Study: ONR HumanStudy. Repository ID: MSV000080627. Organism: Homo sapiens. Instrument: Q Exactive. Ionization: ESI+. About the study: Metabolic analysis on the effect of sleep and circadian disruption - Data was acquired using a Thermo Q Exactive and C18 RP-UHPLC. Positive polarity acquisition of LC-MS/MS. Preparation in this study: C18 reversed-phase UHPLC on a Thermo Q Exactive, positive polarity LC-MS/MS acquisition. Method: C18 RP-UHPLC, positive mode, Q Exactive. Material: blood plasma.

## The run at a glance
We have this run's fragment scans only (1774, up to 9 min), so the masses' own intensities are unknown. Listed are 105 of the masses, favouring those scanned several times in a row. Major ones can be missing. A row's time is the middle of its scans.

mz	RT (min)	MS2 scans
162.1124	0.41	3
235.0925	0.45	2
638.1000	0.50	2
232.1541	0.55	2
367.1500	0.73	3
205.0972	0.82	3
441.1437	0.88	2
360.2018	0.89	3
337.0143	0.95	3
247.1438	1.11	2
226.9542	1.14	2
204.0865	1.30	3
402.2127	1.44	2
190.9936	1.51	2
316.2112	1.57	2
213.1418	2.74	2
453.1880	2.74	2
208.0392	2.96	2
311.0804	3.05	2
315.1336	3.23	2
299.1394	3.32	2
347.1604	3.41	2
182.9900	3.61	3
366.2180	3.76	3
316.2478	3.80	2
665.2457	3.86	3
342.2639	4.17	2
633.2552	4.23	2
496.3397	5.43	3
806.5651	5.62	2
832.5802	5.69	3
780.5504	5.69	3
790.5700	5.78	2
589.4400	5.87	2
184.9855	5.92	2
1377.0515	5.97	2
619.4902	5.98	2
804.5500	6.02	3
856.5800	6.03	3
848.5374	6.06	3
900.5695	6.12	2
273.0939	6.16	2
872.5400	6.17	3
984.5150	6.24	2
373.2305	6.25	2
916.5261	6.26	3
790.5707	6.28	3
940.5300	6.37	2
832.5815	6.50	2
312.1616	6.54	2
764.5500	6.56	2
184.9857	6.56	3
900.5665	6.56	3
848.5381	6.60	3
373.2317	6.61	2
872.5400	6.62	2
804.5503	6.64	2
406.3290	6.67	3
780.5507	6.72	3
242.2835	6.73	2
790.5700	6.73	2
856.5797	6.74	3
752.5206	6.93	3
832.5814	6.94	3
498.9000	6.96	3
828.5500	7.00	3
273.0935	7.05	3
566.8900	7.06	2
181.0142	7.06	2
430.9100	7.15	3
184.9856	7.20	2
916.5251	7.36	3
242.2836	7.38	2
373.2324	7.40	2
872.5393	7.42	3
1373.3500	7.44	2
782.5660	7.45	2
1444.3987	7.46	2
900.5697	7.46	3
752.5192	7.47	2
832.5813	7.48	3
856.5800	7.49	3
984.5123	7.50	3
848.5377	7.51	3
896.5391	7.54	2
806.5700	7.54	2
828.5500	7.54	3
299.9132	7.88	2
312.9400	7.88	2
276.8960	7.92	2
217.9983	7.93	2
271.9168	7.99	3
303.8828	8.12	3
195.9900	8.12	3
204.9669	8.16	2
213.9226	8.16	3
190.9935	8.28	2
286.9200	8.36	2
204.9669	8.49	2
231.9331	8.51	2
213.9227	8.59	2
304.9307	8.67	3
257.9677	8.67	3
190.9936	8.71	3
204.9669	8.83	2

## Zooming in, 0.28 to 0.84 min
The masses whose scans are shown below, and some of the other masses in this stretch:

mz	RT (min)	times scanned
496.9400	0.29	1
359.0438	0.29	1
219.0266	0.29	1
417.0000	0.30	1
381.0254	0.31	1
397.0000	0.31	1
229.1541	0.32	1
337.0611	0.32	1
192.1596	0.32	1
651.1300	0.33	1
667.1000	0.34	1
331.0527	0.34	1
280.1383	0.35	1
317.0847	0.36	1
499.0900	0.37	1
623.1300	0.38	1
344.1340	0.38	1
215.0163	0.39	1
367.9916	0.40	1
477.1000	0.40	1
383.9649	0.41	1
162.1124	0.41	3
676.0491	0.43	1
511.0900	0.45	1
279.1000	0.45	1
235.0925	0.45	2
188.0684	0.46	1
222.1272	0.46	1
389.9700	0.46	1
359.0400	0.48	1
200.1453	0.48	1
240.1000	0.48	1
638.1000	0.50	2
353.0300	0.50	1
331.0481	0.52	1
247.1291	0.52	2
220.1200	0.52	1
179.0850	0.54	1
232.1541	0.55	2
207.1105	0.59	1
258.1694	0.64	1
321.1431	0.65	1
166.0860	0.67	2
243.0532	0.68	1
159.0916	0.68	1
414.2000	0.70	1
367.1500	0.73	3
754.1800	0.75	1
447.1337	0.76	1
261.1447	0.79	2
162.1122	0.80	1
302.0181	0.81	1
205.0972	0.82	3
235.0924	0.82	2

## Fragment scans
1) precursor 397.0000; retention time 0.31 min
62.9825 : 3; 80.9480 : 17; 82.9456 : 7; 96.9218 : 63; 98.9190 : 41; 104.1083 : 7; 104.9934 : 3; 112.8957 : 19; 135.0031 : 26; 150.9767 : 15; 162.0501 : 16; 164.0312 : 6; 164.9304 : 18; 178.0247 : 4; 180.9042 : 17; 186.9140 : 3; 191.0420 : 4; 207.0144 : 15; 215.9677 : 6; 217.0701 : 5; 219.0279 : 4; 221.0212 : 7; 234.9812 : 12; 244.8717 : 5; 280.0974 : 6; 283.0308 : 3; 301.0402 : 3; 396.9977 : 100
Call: Reads as inorganic or metal-containing ion. This scan alone may not settle the call.

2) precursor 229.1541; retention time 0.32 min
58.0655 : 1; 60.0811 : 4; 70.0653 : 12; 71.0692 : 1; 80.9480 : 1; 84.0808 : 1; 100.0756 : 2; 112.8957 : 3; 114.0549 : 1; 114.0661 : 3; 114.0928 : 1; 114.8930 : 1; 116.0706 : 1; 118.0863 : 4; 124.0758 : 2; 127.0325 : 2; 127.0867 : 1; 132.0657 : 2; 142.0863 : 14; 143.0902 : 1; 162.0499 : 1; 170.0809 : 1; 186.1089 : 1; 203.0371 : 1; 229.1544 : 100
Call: Tentatively Tmap, CC(C(=O)N1CCCC1C(=O)[O-])[N+](C)(C)C (C11H21N2O3, [M]+). Class: Carboxylic acids and derivatives.
Peak formulas, by exact mass: 58.0655 C3H8N+ | 60.0811 C3H10N+ | 70.0653 C4H8N+ | 84.0808 C5H10N+ | 100.0756 C5H10NO+ | 114.0549 C5H8NO2+ | 116.0706 C5H10NO2+ | 118.0863 C5H12NO2+ | 124.0758 C7H10NO+ | 127.0867 C6H11N2O+ | 132.0657 C5H10NO3+ (loss of C6H11N) | 142.0863 C7H12NO2+ (loss of C4H9NO) | 170.0809 C8H12NO3+ (loss of C3H9N) | 229.1544 precursor
Candidates for C11H20N2O3 [M]+, with the chance of each: Tmap, CC(C(=O)N1CCCC1C(=O)[O-])[N+](C)(C)C 0.67 | none of these 0.33

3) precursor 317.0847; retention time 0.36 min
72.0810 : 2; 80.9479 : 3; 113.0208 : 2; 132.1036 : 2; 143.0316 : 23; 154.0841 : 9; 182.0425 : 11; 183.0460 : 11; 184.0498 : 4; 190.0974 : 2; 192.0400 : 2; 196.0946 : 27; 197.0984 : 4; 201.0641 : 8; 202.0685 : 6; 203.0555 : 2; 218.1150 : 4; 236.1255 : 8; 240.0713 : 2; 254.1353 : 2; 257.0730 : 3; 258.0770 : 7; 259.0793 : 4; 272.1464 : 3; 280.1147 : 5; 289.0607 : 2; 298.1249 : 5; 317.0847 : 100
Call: Low-mass fragments fit 72.0810 C4H10N+.

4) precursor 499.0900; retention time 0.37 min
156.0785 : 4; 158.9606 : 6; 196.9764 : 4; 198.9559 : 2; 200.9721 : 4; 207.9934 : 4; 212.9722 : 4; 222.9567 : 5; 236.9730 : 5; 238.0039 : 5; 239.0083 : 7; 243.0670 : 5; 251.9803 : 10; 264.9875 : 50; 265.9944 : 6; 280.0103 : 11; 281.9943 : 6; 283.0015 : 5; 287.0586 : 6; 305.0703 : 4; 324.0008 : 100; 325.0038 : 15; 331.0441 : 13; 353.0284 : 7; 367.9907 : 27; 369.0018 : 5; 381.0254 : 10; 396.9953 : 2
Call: Reads as metal adduct ion.

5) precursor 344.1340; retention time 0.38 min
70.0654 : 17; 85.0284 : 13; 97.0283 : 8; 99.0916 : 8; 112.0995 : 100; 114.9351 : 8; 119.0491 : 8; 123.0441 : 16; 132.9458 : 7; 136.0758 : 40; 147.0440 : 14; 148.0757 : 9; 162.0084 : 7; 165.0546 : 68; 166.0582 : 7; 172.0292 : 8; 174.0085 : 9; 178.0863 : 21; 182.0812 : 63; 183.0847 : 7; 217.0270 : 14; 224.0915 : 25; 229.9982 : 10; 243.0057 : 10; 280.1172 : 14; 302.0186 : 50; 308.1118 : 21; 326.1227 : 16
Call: C15H22NO8+; most likely C15H21NO8 as [M+H]+. No structure assigned. Class: Carboxylic acids and derivatives.
Peak formulas, by exact mass: 70.0654 C4H8N+ | 85.0284 C4H5O2+ | 97.0283 C5H5O2+ | 119.0491 C8H7O+ | 123.0441 C7H7O2+ | 136.0758 C8H10NO+ | 147.0440 C9H7O2+ | 148.0757 C9H10NO+ | 165.0546 C9H9O3+ | 178.0863 C10H12NO2+ | 182.0812 C9H12NO3+ | 224.0915 C11H14NO4+ | 280.1172 C14H18NO5+ (loss of CH2O2 + H2O) | 308.1118 C15H18NO6+ (loss of 2 H2O) | 326.1227 C15H20NO7+ (loss of H2O)
Candidates for C15H21NO8 [M+H]+, with the chance of each: O=C(O)C(Cc1ccc(O)cc1)NC1OC(CO)C(O)C(O)C1O 0.15 | N-(1-deoxy-fructopyranos-1-yl)-tyrosine betaine, O=C(O)C(Cc1ccc(O)cc1)NCC1(O)OCC(O)C(O)C1O 0.05 | N-Fructosyl tyrosine, O=C(O)C(Cc1ccc(O)cc1)NCC1(O)OC(CO)C(O)C1O 0.03 | O=C(O)C(Cc1ccc(O)cc1)NC1(CO)OC(CO)C(O)C1O 0.03 | none of these 0.74

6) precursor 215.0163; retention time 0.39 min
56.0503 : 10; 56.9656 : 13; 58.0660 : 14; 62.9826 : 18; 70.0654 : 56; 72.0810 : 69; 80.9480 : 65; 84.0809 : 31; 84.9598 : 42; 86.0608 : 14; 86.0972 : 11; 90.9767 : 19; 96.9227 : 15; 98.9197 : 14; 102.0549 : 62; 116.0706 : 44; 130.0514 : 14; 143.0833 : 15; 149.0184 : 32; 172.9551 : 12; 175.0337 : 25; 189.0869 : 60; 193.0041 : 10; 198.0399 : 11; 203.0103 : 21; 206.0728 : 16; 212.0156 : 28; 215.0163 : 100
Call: No confident match or formula.

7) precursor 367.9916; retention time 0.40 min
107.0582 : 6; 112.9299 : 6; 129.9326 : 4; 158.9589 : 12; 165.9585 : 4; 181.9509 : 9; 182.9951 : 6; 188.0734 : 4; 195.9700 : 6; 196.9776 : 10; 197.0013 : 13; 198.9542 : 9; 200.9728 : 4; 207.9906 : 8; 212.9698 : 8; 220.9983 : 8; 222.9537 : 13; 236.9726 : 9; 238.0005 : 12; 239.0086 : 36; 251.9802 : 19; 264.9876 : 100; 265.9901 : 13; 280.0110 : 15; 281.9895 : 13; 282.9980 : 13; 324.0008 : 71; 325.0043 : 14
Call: Reads as metal adduct ion.

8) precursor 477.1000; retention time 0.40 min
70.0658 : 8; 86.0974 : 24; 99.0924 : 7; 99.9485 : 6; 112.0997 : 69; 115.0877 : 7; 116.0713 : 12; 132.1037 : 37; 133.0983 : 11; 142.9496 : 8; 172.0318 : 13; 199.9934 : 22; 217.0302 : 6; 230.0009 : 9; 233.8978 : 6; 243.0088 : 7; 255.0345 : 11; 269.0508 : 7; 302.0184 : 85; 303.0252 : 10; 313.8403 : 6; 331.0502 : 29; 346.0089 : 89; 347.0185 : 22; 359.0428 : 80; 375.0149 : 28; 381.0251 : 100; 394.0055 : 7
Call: Low-mass fragments fit 116.0713 C5H10NO2+, 99.0924 C5H11N2+, 86.0974 C5H12N+, 70.0658 C4H8N+. Commonly read as 86.0974 (leucine or isoleucine immonium), though other structures fit.

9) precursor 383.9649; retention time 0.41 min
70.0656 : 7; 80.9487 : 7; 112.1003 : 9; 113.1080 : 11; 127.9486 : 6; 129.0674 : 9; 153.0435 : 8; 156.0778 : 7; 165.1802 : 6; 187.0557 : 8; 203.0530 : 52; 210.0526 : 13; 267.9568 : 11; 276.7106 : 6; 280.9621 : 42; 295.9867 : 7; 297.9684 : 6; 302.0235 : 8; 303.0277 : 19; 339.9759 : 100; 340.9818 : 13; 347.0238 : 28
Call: Precursor loses CO2 to 339.9759. Low-mass fragments fit 113.1080 C6H13N2+, 70.0656 C4H8N+.

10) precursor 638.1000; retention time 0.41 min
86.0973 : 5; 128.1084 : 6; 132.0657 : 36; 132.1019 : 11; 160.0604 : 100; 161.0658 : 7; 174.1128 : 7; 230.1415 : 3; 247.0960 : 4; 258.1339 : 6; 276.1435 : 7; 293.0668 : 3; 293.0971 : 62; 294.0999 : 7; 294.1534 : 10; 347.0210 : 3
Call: Low-mass fragments fit 174.1128 C8H16NO3+, 132.0657 C5H10NO3+.

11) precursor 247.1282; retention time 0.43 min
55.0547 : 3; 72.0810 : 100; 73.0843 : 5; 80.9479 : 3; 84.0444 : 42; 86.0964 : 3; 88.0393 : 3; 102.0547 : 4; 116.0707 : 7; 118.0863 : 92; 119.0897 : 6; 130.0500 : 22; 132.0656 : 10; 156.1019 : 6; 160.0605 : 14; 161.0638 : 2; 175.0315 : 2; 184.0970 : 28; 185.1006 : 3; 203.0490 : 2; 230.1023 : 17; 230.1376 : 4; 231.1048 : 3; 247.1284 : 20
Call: Tentatively gamma-glutamylvaline, CC(C)C(NC(=O)CCC(N)C(=O)O)C(=O)O (C10H18N2O5, [M+H]+). Class: Carboxylic acids and derivatives.
Peak formulas, by exact mass: 72.0810 C4H10N+ | 84.0444 C4H6NO+ | 102.0547 C4H8NO2+ | 116.0707 C5H10NO2+ | 118.0863 C5H12NO2+ | 130.0500 C5H8NO3+ | 132.0656 C5H10NO3+ | 156.1019 C8H14NO2+ (loss of C2H5NO3) | 160.0605 C6H10NO4+ (loss of C4H9NO) | 184.0970 C9H14NO3+ (loss of CH5NO2) | 230.1023 C10H16NO5+ (loss of NH3) | 247.1284 precursor
Candidates for C10H18N2O5 [M+H]+, with the chance of each: gamma-glutamylvaline, CC(C)C(NC(=O)CCC(N)C(=O)O)C(=O)O 0.69 | 2-amino-5-[[(1S)-1-carboxybutyl]amino]-5-oxopentanoic acid, CCCC(NC(=O)CCC(N)C(=O)O)C(=O)O 0.04 | none of these 0.27

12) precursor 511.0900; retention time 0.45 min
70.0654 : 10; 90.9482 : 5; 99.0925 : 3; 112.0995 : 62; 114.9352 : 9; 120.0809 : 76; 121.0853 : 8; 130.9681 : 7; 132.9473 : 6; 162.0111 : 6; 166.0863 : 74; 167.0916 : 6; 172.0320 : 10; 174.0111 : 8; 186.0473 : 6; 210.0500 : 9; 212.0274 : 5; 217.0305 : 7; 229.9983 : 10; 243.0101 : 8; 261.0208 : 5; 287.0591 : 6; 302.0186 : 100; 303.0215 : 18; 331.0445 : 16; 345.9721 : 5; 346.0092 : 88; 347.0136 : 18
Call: Low-mass fragments fit 120.0809 C8H10N+, 70.0654 C4H8N+. Commonly read as 120.0809 (phenylalanine immonium), though other structures fit.

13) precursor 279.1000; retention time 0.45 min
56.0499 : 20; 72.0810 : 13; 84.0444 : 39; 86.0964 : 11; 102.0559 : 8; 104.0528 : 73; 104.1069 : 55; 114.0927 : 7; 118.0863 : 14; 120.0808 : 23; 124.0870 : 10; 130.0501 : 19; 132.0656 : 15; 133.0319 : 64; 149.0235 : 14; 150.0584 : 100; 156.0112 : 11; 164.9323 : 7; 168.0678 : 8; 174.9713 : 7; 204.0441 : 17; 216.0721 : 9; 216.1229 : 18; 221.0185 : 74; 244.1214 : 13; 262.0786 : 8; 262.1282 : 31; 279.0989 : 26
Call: Tentatively gamma-Glutamylmethionine, CSCCC(NC(=O)CCC(N)C(=O)O)C(=O)O (C10H18N2O5S, [M+H]+). Class: Carboxylic acids and derivatives.
Peak formulas, by exact mass: 56.0499 C3H6N+ | 72.0810 C4H10N+ | 84.0444 C4H6NO+ | 86.0964 C5H12N+ | 102.0559 C4H8NO2+ | 104.0528 C4H10NS+ | 104.1069 C5H14NO+ | 118.0863 C5H12NO2+ | 120.0808 C8H10N+ | 130.0501 C5H8NO3+ | 132.0656 C5H10NO3+ | 133.0319 C5H9O2S+ | 149.0235 C8H5O3+ | 150.0584 C5H12NO2S+ | 216.1229 C10H18NO4+ (loss of HNOS) | 279.0989 precursor
Candidates for C10H18N2O5S [M+H]+, with the chance of each: gamma-Glutamylmethionine, CSCCC(NC(=O)CCC(N)C(=O)O)C(=O)O 0.65 | none of these 0.35

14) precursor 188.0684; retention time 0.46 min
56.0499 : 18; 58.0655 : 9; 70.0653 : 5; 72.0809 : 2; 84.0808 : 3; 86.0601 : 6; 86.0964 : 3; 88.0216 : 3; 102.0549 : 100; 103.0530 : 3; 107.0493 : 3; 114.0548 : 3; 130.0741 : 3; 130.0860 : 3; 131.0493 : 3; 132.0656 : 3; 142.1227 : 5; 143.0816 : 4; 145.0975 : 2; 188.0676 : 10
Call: Best ion formula, uncertain: C9H11NNaO2+. This spectrum alone may not be enough to confirm it.
Peak formulas, by exact mass: 56.0499 C3H6N+ | 58.0655 C3H8N+ | 70.0653 C4H8N+ | 86.0601 C4H8NO+ | 102.0549 C4H8NO2+ (loss of C5H3Na) | 188.0676 precursor
Candidates for C9H11NO2 [M+Na]+, with the chance of each: Phenylalanine, NC(Cc1ccccc1)C(=O)O 0.29 | 3-amino-3-phenylpropionic acid, NC(CC(=O)O)c1ccccc1 0.10 | none of these 0.61

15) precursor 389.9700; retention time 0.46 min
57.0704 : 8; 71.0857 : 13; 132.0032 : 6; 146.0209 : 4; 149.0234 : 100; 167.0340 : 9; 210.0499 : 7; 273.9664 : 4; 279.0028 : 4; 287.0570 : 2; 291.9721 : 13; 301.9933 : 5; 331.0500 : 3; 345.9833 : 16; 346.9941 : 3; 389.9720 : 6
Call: Low-mass fragments fit 71.0857 C5H11+, 57.0704 C4H9+.

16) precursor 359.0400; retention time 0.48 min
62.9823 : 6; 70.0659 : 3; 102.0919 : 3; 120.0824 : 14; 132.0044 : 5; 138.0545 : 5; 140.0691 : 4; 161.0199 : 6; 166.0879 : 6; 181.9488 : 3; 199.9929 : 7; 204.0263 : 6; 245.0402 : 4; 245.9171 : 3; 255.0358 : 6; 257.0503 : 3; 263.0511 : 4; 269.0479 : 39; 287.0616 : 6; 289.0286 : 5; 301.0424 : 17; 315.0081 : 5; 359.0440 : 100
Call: Low-mass fragments fit 102.0919 C5H12NO+, 70.0659 C4H8N+.

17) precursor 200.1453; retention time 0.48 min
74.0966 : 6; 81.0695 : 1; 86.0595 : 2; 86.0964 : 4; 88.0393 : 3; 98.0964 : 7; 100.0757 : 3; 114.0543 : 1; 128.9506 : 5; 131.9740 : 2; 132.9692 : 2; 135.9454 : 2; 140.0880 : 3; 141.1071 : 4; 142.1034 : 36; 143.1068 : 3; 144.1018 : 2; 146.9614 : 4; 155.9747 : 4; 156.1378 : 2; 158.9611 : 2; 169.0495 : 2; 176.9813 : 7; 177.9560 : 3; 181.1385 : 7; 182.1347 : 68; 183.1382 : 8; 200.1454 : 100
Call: Precursor loses H2O to 182.1347. Low-mass fragments fit 98.0964 C6H12N+, 86.0964 C5H12N+, 74.0966 C4H12N+.

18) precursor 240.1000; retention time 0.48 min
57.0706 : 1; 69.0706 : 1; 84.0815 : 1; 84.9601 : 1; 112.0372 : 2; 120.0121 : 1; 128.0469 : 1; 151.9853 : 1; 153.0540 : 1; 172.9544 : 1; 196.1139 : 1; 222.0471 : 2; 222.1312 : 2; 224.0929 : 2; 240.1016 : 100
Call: Low-mass fragments fit 84.0815 C5H10N+, 69.0706 C5H9+, 57.0706 C4H9+. Commonly read as 84.0815 (lysine or pipecolate immonium), though other structures fit.

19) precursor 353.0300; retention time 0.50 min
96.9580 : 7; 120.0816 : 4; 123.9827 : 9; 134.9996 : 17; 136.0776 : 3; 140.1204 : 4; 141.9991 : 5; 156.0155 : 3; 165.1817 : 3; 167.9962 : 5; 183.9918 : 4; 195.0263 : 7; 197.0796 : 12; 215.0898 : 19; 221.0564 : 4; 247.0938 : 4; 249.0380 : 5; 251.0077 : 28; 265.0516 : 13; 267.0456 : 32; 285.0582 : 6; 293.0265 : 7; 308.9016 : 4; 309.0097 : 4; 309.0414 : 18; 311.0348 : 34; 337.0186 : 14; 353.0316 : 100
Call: Precursor loses CO2 to 309.0414. Low-mass fragments fit 120.0816 C8H10N+.

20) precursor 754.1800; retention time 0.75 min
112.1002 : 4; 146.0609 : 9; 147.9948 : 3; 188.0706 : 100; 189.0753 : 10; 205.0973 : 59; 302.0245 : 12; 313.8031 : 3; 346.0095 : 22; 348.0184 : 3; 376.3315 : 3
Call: Level 4: C24H41N3O20P2 | [M+H]+.
Peak formulas, by exact mass: 205.0973 C11H13N2O2+

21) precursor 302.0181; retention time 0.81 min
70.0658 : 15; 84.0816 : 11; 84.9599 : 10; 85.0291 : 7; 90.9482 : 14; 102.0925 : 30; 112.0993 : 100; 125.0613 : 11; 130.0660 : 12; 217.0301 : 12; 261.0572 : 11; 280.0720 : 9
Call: Low-mass fragments fit 85.0291 C4H5O2+, 84.0816 C5H10N+, 70.0658 C4H8N+.

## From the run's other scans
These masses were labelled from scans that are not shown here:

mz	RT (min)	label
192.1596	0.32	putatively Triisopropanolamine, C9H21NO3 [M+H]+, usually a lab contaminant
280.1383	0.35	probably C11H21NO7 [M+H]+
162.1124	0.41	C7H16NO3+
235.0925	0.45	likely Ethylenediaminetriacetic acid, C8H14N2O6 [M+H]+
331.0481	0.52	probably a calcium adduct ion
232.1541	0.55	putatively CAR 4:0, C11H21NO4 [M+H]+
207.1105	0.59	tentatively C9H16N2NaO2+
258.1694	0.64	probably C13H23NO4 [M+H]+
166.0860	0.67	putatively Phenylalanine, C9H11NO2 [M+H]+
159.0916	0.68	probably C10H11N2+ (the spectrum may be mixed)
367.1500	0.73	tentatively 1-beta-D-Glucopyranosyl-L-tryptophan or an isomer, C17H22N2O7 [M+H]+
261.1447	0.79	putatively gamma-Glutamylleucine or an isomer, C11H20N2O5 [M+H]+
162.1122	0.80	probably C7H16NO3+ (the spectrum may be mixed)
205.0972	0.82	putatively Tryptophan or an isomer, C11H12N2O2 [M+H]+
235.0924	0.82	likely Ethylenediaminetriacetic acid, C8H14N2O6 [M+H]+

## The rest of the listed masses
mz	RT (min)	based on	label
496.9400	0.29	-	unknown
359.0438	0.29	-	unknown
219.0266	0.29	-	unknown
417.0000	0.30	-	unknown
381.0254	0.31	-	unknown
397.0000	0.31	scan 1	probably an inorganic or metal-containing ion
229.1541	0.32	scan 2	tentatively Tmap, C11H21N2O3 [M]+
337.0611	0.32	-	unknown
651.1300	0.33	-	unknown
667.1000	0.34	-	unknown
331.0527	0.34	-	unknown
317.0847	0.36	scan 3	unknown
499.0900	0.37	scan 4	probably a metal adduct ion
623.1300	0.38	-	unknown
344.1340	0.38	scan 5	probably C15H21NO8 [M+H]+
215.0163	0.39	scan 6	unknown
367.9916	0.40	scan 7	probably a metal adduct ion
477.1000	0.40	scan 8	unknown
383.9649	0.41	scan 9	unknown
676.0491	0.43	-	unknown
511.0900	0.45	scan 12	unknown
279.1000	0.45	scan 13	tentatively gamma-Glutamylmethionine, C10H18N2O5S [M+H]+
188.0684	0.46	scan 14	tentatively C9H11NNaO2+
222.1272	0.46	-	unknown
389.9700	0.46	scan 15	unknown
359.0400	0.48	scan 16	unknown
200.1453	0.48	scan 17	unknown
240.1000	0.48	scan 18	unknown
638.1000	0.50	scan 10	unknown
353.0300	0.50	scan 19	unknown
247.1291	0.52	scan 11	tentatively gamma-glutamylvaline, C10H18N2O5 [M+H]+
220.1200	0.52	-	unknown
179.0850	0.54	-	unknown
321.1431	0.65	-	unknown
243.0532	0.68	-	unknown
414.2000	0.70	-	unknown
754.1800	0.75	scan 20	probably C24H41N3O20P2 [M+H]+
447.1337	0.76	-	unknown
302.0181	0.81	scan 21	unknown